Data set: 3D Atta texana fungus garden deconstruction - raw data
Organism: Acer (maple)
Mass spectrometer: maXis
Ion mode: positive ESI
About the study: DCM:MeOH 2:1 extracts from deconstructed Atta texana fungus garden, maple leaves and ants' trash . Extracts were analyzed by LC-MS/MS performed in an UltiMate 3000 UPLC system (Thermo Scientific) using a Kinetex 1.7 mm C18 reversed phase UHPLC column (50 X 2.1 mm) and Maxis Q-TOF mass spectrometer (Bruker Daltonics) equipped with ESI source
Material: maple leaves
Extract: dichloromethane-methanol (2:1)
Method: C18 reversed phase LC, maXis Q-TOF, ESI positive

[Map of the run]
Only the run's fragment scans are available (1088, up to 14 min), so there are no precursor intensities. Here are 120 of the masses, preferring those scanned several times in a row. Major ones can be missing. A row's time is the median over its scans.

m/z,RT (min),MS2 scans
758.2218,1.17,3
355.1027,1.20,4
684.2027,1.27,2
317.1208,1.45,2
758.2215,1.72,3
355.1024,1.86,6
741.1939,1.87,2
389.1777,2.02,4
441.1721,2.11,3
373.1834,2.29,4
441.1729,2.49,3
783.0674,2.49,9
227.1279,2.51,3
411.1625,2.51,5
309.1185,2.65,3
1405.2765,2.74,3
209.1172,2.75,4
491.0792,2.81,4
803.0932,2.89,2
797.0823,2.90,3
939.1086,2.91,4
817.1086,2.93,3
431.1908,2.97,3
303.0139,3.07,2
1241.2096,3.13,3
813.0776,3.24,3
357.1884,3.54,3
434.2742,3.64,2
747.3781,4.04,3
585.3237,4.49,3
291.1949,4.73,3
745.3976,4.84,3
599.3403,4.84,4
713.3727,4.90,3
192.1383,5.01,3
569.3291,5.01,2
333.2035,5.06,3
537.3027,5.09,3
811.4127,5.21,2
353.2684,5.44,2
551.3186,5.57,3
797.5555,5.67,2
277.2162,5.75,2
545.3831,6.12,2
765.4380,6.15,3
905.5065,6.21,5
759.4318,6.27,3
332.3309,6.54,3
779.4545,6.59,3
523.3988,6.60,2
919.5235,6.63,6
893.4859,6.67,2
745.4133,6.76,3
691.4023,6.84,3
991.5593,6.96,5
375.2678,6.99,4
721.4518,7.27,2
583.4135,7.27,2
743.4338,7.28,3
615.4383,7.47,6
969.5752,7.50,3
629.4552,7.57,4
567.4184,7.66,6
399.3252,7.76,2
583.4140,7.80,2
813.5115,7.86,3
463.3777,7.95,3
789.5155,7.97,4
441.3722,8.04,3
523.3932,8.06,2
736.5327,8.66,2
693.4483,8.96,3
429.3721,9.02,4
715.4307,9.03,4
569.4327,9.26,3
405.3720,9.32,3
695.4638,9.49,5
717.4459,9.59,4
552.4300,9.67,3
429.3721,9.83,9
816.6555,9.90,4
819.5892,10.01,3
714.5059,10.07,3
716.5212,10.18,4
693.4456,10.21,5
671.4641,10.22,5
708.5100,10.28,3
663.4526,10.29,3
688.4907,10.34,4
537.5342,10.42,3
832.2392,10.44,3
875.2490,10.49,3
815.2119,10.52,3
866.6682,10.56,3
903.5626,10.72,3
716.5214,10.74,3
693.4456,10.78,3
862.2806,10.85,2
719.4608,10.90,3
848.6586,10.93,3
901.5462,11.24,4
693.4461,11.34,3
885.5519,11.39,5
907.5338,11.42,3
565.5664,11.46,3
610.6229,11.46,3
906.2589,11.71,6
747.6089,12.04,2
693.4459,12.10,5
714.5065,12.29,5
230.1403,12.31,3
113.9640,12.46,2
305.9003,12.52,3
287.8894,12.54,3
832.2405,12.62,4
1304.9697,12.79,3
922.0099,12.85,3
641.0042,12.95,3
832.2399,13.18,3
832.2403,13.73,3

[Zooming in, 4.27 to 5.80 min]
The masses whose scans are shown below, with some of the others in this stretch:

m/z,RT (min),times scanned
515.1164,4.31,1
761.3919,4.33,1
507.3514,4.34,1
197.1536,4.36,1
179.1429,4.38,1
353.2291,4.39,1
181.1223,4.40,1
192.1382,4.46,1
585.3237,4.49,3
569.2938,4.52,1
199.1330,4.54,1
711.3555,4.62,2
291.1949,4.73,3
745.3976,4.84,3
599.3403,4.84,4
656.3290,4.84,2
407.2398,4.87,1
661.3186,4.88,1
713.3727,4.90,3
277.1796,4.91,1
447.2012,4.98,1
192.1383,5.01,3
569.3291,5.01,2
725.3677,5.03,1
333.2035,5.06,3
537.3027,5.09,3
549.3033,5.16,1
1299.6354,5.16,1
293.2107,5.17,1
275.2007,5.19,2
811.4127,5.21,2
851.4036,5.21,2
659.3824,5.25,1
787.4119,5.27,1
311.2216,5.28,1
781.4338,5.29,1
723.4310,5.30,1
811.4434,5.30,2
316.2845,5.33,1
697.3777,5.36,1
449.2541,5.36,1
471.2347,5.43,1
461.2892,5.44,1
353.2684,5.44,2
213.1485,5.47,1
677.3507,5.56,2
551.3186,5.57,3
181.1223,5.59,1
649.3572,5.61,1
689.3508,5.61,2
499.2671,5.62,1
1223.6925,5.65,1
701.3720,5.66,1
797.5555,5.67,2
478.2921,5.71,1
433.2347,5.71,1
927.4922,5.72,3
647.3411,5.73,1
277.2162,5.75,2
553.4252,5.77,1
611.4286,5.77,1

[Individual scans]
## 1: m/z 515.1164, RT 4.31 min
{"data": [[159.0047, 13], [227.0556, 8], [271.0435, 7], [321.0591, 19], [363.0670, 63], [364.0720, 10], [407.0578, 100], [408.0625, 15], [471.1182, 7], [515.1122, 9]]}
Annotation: Ion C23H24NaO12+, likely [M+Na]+ of C23H24O12; structure open. Estimated probability 0.86.
Peak assignments: 515.1122 precursor | 407.0578 C16H16NaO11+ | 321.0591 C13H14NaO8+ | 271.0435 C9H12NaO8+ | 227.0556 C10H11O6+ | 159.0047 C7H4NaO3+

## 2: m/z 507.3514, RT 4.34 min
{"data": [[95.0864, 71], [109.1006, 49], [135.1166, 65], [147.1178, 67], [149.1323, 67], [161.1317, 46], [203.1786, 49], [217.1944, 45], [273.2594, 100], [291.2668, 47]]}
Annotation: By mass alone: 149.1323 C11H17+, 147.1178 C11H15+, 135.1166 C10H15+, 109.1006 C8H13+, 95.0864 C7H11+.

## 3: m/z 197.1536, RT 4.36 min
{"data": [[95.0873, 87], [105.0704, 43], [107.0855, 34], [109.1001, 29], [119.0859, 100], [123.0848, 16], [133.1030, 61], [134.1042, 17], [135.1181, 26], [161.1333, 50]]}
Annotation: Ion C12H21O2+, likely [M+H]+ of C12H20O2; structure open.

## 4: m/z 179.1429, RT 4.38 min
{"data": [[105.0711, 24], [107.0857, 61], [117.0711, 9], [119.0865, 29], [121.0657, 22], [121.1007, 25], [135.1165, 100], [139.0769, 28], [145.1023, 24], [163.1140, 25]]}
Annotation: Elutes with scan 3, and together they fit one molecule, C12H20O2, as [M+H]+ there and [M+H-H2O]+ here. So this ion is probably C12H19O+.
Possible structures for C12H18O [M+H]+ (probability): Propofol, CC(C)c1cccc(C(C)C)c1O 0.10 | 3-(6,6-dimethyl-2-bicyclo[3.1.1]hept-2-enyl)propanal, CC1(C)C2CC=C(CCC=O)C1C2 0.07 | 1-Adamantyl methyl ketone, CC(=O)C12CC3CC(CC(C3)C1)C2 0.05 | Tricycloekasantal, CC1(CCC=O)C2CC3C(C2)C31C 0.05 | 2-(3-methyl-6-prop-1-en-2-ylcyclohex-2-en-1-yl)acetaldehyde, C=C(C)C1CCC(C)=CC1CC=O 0.04 | not listed 0.69
Peak assignments: 145.1023 C11H13+ | 135.1165 C10H15+ (loss of C2H4O) | 121.1007 C9H13+ (loss of C3H6O) | 121.0657 C8H9O+ (loss of C4H10) | 119.0865 C9H11+ (loss of C3H8O) | 107.0857 C8H11+ (loss of C4H8O)

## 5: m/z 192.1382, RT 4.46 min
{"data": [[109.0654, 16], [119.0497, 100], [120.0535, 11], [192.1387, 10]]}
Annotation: Composition C12H18NO+; not identified further. Estimated probability 1.00.
Peak assignments: 192.1387 precursor | 119.0497 C8H7O+ (loss of C4H11N) | 109.0654 C7H9O+ (loss of C5H9N)

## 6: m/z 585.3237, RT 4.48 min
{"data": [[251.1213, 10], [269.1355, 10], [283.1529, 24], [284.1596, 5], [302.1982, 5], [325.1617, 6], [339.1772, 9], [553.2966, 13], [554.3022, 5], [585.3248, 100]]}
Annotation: Unassigned.

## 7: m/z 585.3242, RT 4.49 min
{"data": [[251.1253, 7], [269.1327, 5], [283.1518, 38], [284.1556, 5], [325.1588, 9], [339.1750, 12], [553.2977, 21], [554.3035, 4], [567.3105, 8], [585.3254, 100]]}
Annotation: Precursor loses CH4O to 553.2977.

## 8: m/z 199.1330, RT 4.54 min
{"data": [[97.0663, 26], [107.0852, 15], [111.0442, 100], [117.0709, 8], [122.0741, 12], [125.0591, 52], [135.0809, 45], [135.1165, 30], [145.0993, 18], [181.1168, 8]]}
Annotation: Tentative composition C11H19O3+. This ion alone may not settle the call. Estimated probability 0.89.
Peak assignments: 135.1165 C10H15+ (loss of CH2O2 + H2O) | 135.0809 C9H11O+ | 125.0591 C7H9O2+ (loss of C4H10O) | 117.0709 C9H9+ | 111.0442 C6H7O2+ (loss of C5H12O) | 107.0852 C8H11+ (loss of C3H8O3)

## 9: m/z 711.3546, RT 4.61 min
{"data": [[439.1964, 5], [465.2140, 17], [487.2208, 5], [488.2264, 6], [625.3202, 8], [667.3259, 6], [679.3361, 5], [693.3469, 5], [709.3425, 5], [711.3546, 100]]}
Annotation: Precursor loses H2O to 693.3469.

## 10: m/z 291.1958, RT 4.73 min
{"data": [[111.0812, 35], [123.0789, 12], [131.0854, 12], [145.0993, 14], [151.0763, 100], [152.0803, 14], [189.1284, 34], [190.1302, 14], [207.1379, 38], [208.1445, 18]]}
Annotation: Tentative composition C18H27O3+. Estimated probability 0.88.
Peak assignments: 207.1379 C13H19O2+ (loss of C5H8O) | 189.1284 C13H17O+ | 151.0763 C9H11O2+ | 131.0854 C10H11+ | 111.0812 C7H11O+

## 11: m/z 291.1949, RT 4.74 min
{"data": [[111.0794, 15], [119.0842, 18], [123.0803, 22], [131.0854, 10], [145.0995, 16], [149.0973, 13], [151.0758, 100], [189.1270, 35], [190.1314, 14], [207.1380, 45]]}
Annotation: Tentative composition C18H27O3+. A better scan would help confirm this. Estimated probability 0.86.
Peak assignments: 207.1380 C13H19O2+ (loss of C5H8O) | 189.1270 C13H17O+ | 151.0758 C9H11O2+ | 131.0854 C10H11+ | 123.0803 C8H11O+

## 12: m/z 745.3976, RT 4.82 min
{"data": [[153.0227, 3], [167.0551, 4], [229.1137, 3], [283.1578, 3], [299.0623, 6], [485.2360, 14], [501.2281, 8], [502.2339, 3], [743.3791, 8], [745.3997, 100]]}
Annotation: Not annotated.

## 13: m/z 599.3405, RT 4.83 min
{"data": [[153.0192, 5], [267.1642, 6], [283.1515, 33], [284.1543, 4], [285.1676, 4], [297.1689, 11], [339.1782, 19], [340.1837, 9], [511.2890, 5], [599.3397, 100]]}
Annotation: Not annotated.

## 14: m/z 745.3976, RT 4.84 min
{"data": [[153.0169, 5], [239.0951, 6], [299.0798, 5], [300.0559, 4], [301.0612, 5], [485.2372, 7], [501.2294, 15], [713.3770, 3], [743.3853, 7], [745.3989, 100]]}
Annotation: Unknown.

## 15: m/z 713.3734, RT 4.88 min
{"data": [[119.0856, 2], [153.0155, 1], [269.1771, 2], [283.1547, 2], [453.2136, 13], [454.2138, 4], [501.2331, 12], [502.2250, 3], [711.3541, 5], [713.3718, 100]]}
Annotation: By mass alone: 119.0856 C9H11+.

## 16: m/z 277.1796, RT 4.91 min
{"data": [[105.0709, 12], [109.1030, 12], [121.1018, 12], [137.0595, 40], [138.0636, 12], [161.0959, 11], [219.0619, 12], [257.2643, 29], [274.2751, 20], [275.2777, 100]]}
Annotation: Tentative composition C17H25O3+. Some main peaks are unassigned, so the spectrum may be mixed.

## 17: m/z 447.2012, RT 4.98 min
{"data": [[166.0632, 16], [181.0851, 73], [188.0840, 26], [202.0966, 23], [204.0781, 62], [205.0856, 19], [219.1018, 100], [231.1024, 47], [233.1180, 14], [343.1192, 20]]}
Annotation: Best structure, with high confidence: epiyangambin, COc1cc(C2OCC3C(c4cc(OC)c(OC)c(OC)c4)OCC23)cc(OC)c1OC (C24H30O8, [M+H]+). Estimated probability 0.93.
Possible structures for C24H30O8 [M+H]+ (probability): epiyangambin, COc1cc(C2OCC3C(c4cc(OC)c(OC)c(OC)c4)OCC23)cc(OC)c1OC 0.93 | not listed 0.07
Peak assignments: 343.1192 C19H19O6+ | 233.1180 C14H17O3+ | 231.1024 C14H15O3+ | 219.1018 C13H15O3+ | 205.0856 C12H13O3+ | 204.0781 C12H12O3+• | 188.0840 C12H12O2+• | 166.0632 C9H10O3+•

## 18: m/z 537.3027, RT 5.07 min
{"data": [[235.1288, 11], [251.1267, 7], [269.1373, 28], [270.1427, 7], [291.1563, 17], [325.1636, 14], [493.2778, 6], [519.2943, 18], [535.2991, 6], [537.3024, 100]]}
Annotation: Precursor loses H2O to 519.2943.

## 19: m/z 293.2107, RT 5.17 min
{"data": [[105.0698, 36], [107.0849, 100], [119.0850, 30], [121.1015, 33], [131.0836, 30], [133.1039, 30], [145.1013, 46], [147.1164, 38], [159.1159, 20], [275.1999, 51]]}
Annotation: Composition C18H29O3+; not identified further. Estimated probability 1.00.
Peak assignments: 275.1999 C18H27O2+ (loss of H2O) | 147.1164 C11H15+ | 145.1013 C11H13+ | 121.1015 C9H13+ | 119.0850 C9H11+ | 107.0849 C8H11+ | 105.0698 C8H9+

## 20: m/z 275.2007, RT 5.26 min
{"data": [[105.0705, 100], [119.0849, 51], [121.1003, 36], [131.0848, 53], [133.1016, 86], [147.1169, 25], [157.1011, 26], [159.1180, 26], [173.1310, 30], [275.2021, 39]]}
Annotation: Composition C18H27O2+; not identified further. Estimated probability 0.99.
Peak assignments: 275.2021 precursor | 159.1180 C12H15+ | 157.1011 C12H13+ | 147.1169 C11H15+ | 133.1016 C10H13+ | 131.0848 C10H11+ | 119.0849 C9H11+ | 105.0705 C8H9+

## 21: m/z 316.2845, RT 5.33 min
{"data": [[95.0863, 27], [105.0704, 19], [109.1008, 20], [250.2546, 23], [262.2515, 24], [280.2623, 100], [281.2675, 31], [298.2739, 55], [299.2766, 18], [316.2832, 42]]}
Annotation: Composition C18H38NO3+; not identified further. Estimated probability 0.97.
Peak assignments: 316.2832 precursor | 298.2739 C18H36NO2+ (loss of H2O) | 280.2623 C18H34NO+ (loss of 2 H2O) | 109.1008 C8H13+ | 105.0704 C8H9+ | 95.0863 C7H11+

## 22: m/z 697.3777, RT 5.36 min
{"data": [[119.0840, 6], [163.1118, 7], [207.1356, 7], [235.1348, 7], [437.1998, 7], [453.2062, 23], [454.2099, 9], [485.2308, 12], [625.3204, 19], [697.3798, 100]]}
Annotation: Unassigned.

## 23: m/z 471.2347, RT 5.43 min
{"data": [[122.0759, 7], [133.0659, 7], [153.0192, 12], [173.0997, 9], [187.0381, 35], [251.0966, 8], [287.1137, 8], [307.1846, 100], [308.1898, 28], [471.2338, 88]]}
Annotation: Unassigned.

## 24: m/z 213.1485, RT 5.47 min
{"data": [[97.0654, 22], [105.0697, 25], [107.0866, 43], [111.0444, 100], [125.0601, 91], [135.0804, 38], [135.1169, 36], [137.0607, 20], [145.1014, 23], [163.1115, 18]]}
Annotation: Ion C12H21O3+, likely [M+H]+ of C12H20O3; structure open. Estimated probability 0.92.
Peak assignments: 163.1115 C11H15O+ | 145.1014 C11H13+ | 135.1169 C10H15+ (loss of C2H6O3) | 135.0804 C9H11O+ | 125.0601 C7H9O2+ (loss of C5H12O) | 111.0444 C6H7O2+ | 107.0866 C8H11+ | 105.0697 C8H9+ | 97.0654 C6H9O+

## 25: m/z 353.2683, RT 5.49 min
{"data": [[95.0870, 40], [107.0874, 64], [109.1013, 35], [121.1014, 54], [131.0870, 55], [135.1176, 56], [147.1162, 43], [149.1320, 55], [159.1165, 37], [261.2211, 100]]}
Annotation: Probably MG 18:3, C21H36O4, as [M+H]+. Estimated probability 0.83.
Peak assignments: 261.2211 C18H29O+ (loss of C3H8O3) | 159.1165 C12H15+ | 149.1320 C11H17+ | 147.1162 C11H15+ | 135.1176 C10H15+ | 121.1014 C9H13+ | 109.1013 C8H13+

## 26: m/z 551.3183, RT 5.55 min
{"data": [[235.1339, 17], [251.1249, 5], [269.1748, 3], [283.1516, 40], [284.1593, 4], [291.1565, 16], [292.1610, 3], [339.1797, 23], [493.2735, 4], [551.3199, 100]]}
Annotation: Not annotated.

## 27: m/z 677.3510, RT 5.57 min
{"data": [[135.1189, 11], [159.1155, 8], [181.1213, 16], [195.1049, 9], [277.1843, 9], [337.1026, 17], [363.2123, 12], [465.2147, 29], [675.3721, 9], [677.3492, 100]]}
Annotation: Unknown.

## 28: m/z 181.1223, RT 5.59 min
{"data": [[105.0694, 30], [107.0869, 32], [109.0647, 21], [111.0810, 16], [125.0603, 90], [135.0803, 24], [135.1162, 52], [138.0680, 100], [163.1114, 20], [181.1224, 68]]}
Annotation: Composition C11H17O2+; not identified further. Estimated probability 0.99.
Peak assignments: 181.1224 precursor | 163.1114 C11H15O+ (loss of H2O) | 138.0680 C8H10O2+• | 135.1162 C10H15+ (loss of CH2O2) | 135.0803 C9H11O+ (loss of C2H6O) | 125.0603 C7H9O2+ (loss of C4H8) | 111.0810 C7H11O+ (loss of C4H6O) | 109.0647 C7H9O+ (loss of C4H8O) | 105.0694 C8H9+ (loss of C3H8O2)

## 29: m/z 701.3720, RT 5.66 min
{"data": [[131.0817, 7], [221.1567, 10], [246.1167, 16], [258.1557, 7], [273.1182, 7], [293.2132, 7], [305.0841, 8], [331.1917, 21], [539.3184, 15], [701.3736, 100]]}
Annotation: Formula candidates: C38H47F2N8O3+ 0.22. Precursor loses C6H10O5 to 539.3184. By mass alone: 131.0817 C5H11N2O2+.

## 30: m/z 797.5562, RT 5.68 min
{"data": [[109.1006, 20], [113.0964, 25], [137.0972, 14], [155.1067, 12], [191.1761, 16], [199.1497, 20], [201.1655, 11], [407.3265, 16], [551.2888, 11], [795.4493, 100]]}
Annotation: By mass alone: 113.0964 C7H13O+, 109.1006 C8H13+.

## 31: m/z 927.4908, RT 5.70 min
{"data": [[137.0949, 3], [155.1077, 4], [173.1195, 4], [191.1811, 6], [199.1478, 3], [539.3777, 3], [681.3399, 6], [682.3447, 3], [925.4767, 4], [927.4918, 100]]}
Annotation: Unassigned.

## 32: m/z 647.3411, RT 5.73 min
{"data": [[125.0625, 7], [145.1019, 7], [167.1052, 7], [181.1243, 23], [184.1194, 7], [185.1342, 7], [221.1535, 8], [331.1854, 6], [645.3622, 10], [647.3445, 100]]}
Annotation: By mass alone: 145.1019 C11H13+.

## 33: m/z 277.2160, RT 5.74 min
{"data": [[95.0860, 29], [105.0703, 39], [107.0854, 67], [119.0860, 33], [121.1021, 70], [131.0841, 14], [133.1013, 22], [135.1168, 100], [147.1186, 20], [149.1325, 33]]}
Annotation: Composition C18H29O2+; not identified further. Estimated probability 1.00.
Peak assignments: 149.1325 C11H17+ | 135.1168 C10H15+ | 133.1013 C10H13+ | 121.1021 C9H13+ | 119.0860 C9H11+ | 107.0854 C8H11+ | 105.0703 C8H9+ | 95.0860 C7H11+

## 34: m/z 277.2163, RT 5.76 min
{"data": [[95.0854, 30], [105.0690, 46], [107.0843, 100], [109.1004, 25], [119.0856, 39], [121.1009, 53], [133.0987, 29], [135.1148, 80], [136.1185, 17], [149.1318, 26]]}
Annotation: Tentative composition C18H29O2+. A better scan would help confirm this.

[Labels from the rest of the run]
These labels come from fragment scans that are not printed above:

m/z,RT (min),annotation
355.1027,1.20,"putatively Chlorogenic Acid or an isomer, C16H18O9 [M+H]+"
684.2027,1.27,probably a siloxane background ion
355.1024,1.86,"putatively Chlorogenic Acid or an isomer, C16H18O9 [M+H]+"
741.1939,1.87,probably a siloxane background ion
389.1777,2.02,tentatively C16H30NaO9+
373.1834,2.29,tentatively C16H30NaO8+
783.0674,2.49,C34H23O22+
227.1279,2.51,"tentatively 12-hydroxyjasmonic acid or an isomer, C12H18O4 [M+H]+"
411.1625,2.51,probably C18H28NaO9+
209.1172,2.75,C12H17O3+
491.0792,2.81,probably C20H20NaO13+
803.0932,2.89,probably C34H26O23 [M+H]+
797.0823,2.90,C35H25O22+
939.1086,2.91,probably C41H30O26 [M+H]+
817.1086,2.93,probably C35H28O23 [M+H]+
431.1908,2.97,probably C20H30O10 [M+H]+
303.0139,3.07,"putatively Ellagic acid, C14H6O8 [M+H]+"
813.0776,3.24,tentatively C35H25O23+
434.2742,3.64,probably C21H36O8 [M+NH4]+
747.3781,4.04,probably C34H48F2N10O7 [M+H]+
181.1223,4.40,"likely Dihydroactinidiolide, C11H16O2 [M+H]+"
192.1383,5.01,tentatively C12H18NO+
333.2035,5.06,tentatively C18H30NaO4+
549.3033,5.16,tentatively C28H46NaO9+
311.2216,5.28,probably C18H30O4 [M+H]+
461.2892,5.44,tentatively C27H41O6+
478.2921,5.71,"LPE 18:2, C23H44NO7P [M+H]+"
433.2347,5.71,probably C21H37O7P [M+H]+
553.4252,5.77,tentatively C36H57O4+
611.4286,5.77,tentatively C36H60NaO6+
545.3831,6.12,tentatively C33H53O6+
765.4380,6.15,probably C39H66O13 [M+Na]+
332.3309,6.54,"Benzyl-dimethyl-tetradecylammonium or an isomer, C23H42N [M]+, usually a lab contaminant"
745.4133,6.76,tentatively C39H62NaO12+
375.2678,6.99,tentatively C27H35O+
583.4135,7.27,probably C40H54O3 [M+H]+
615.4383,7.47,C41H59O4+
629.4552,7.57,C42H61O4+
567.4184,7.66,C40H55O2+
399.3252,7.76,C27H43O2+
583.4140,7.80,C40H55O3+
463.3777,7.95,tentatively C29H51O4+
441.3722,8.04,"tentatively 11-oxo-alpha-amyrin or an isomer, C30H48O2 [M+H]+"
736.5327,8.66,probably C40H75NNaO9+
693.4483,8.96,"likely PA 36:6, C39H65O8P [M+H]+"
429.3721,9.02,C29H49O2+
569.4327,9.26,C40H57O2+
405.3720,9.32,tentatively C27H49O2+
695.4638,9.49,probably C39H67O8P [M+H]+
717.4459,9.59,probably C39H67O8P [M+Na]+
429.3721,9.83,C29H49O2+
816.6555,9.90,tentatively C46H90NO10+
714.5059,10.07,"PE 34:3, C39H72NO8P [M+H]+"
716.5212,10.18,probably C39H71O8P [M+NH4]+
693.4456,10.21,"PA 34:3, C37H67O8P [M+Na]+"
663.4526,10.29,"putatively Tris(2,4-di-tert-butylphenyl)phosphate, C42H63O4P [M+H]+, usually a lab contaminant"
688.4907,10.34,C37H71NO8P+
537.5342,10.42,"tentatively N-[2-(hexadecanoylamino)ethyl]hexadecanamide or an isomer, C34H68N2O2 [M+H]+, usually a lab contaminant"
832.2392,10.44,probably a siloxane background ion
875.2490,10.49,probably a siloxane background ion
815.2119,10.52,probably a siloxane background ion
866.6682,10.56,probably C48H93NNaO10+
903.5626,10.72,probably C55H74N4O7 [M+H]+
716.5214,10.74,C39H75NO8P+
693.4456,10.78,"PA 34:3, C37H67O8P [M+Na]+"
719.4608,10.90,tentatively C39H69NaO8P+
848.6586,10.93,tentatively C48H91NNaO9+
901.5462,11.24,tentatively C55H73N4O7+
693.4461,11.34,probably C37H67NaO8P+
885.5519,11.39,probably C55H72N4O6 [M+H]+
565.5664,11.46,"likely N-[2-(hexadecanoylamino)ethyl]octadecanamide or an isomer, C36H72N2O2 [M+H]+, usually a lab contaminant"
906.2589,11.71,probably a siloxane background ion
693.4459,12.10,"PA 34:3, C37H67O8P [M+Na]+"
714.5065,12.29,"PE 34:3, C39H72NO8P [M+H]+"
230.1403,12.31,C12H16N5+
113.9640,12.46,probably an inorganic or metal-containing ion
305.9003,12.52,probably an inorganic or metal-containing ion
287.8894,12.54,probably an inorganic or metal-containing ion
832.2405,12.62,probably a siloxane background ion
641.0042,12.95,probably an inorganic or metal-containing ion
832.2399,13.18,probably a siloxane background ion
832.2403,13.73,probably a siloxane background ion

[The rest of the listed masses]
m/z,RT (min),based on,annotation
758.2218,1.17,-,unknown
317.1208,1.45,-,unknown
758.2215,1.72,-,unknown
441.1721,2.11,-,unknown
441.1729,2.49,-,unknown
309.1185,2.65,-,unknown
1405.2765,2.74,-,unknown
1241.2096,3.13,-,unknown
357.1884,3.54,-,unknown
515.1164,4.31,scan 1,probably C23H24O12 [M+Na]+
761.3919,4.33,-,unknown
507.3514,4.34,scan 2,unknown
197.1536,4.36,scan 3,probably C12H20O2 [M+H]+
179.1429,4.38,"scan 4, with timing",probably [M+H-H2O]+ of the molecule that gives 197.1536 (C12H20O2)
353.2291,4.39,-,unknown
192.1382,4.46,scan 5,C12H18NO+
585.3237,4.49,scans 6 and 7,unknown
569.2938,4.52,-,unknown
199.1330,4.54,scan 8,tentatively C11H19O3+
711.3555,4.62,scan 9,unknown
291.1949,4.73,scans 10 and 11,tentatively C18H27O3+
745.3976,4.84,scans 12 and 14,unknown
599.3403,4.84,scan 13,unknown
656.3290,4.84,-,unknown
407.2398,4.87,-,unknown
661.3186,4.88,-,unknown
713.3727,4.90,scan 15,unknown
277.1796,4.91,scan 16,tentatively C17H25O3+ (the spectrum may be mixed)
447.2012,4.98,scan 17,"epiyangambin, C24H30O8 [M+H]+"
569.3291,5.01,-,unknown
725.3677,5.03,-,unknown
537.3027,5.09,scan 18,unknown
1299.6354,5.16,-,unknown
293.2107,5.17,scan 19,C18H29O3+
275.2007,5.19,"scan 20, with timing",probably [M+H-2H2O]+ of the molecule that gives 311.2216 (C18H30O4)
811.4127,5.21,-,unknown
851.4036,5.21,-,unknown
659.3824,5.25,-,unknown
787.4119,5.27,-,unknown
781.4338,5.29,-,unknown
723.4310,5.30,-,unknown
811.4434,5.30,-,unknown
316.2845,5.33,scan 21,C18H38NO3+
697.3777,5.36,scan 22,unknown
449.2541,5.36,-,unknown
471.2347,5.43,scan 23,unknown
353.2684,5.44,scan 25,"likely MG 18:3, C21H36O4 [M+H]+"
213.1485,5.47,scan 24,probably C12H20O3 [M+H]+
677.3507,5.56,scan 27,unknown
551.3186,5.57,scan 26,unknown
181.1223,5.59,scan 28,C11H17O2+
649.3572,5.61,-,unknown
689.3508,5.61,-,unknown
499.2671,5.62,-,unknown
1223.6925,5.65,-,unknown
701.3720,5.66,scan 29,unknown
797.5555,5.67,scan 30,unknown
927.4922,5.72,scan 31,unknown
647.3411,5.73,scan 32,unknown
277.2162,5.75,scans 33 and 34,C18H29O2+
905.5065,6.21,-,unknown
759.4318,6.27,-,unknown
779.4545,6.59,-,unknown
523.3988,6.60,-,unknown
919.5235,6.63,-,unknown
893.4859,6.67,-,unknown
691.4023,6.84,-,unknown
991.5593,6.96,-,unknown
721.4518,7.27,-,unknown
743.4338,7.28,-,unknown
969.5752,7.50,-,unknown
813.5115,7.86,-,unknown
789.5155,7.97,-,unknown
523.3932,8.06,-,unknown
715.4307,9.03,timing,probably [M+Na]+ of the molecule that gives 693.4483 (likely PA 36:6)
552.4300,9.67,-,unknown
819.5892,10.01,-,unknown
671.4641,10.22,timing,probably [M+H]+ of the molecule that gives 693.4456 (PA 34:3)
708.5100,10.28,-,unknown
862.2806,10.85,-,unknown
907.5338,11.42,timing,probably [M+Na]+ of the molecule that gives 885.5519 (C55H72N4O6)
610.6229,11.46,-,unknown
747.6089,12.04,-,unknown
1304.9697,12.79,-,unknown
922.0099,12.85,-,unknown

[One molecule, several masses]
- At 4.36 min, 2 masses probably come from one molecule, C12H20O2: 197.1536 [M+H]+ and 179.1429 [M+H-H2O]+.
- At 5.28 min, 2 masses probably come from one molecule, C18H30O4: 311.2216 [M+H]+ and 275.2007 [M+H-2H2O]+.
- At 8.96 min, 2 masses probably come from one molecule, likely PA 36:6 (C39H65O8P): 693.4483 [M+H]+ and 715.4307 [M+Na]+.
- At 10.21 min, 2 masses probably come from one molecule, PA 34:3 (C37H67O8P): 693.4456 [M+Na]+ and 671.4641 [M+H]+.
- At 11.39 min, 2 masses probably come from one molecule, C55H72N4O6: 885.5519 [M+H]+ and 907.5338 [M+Na]+.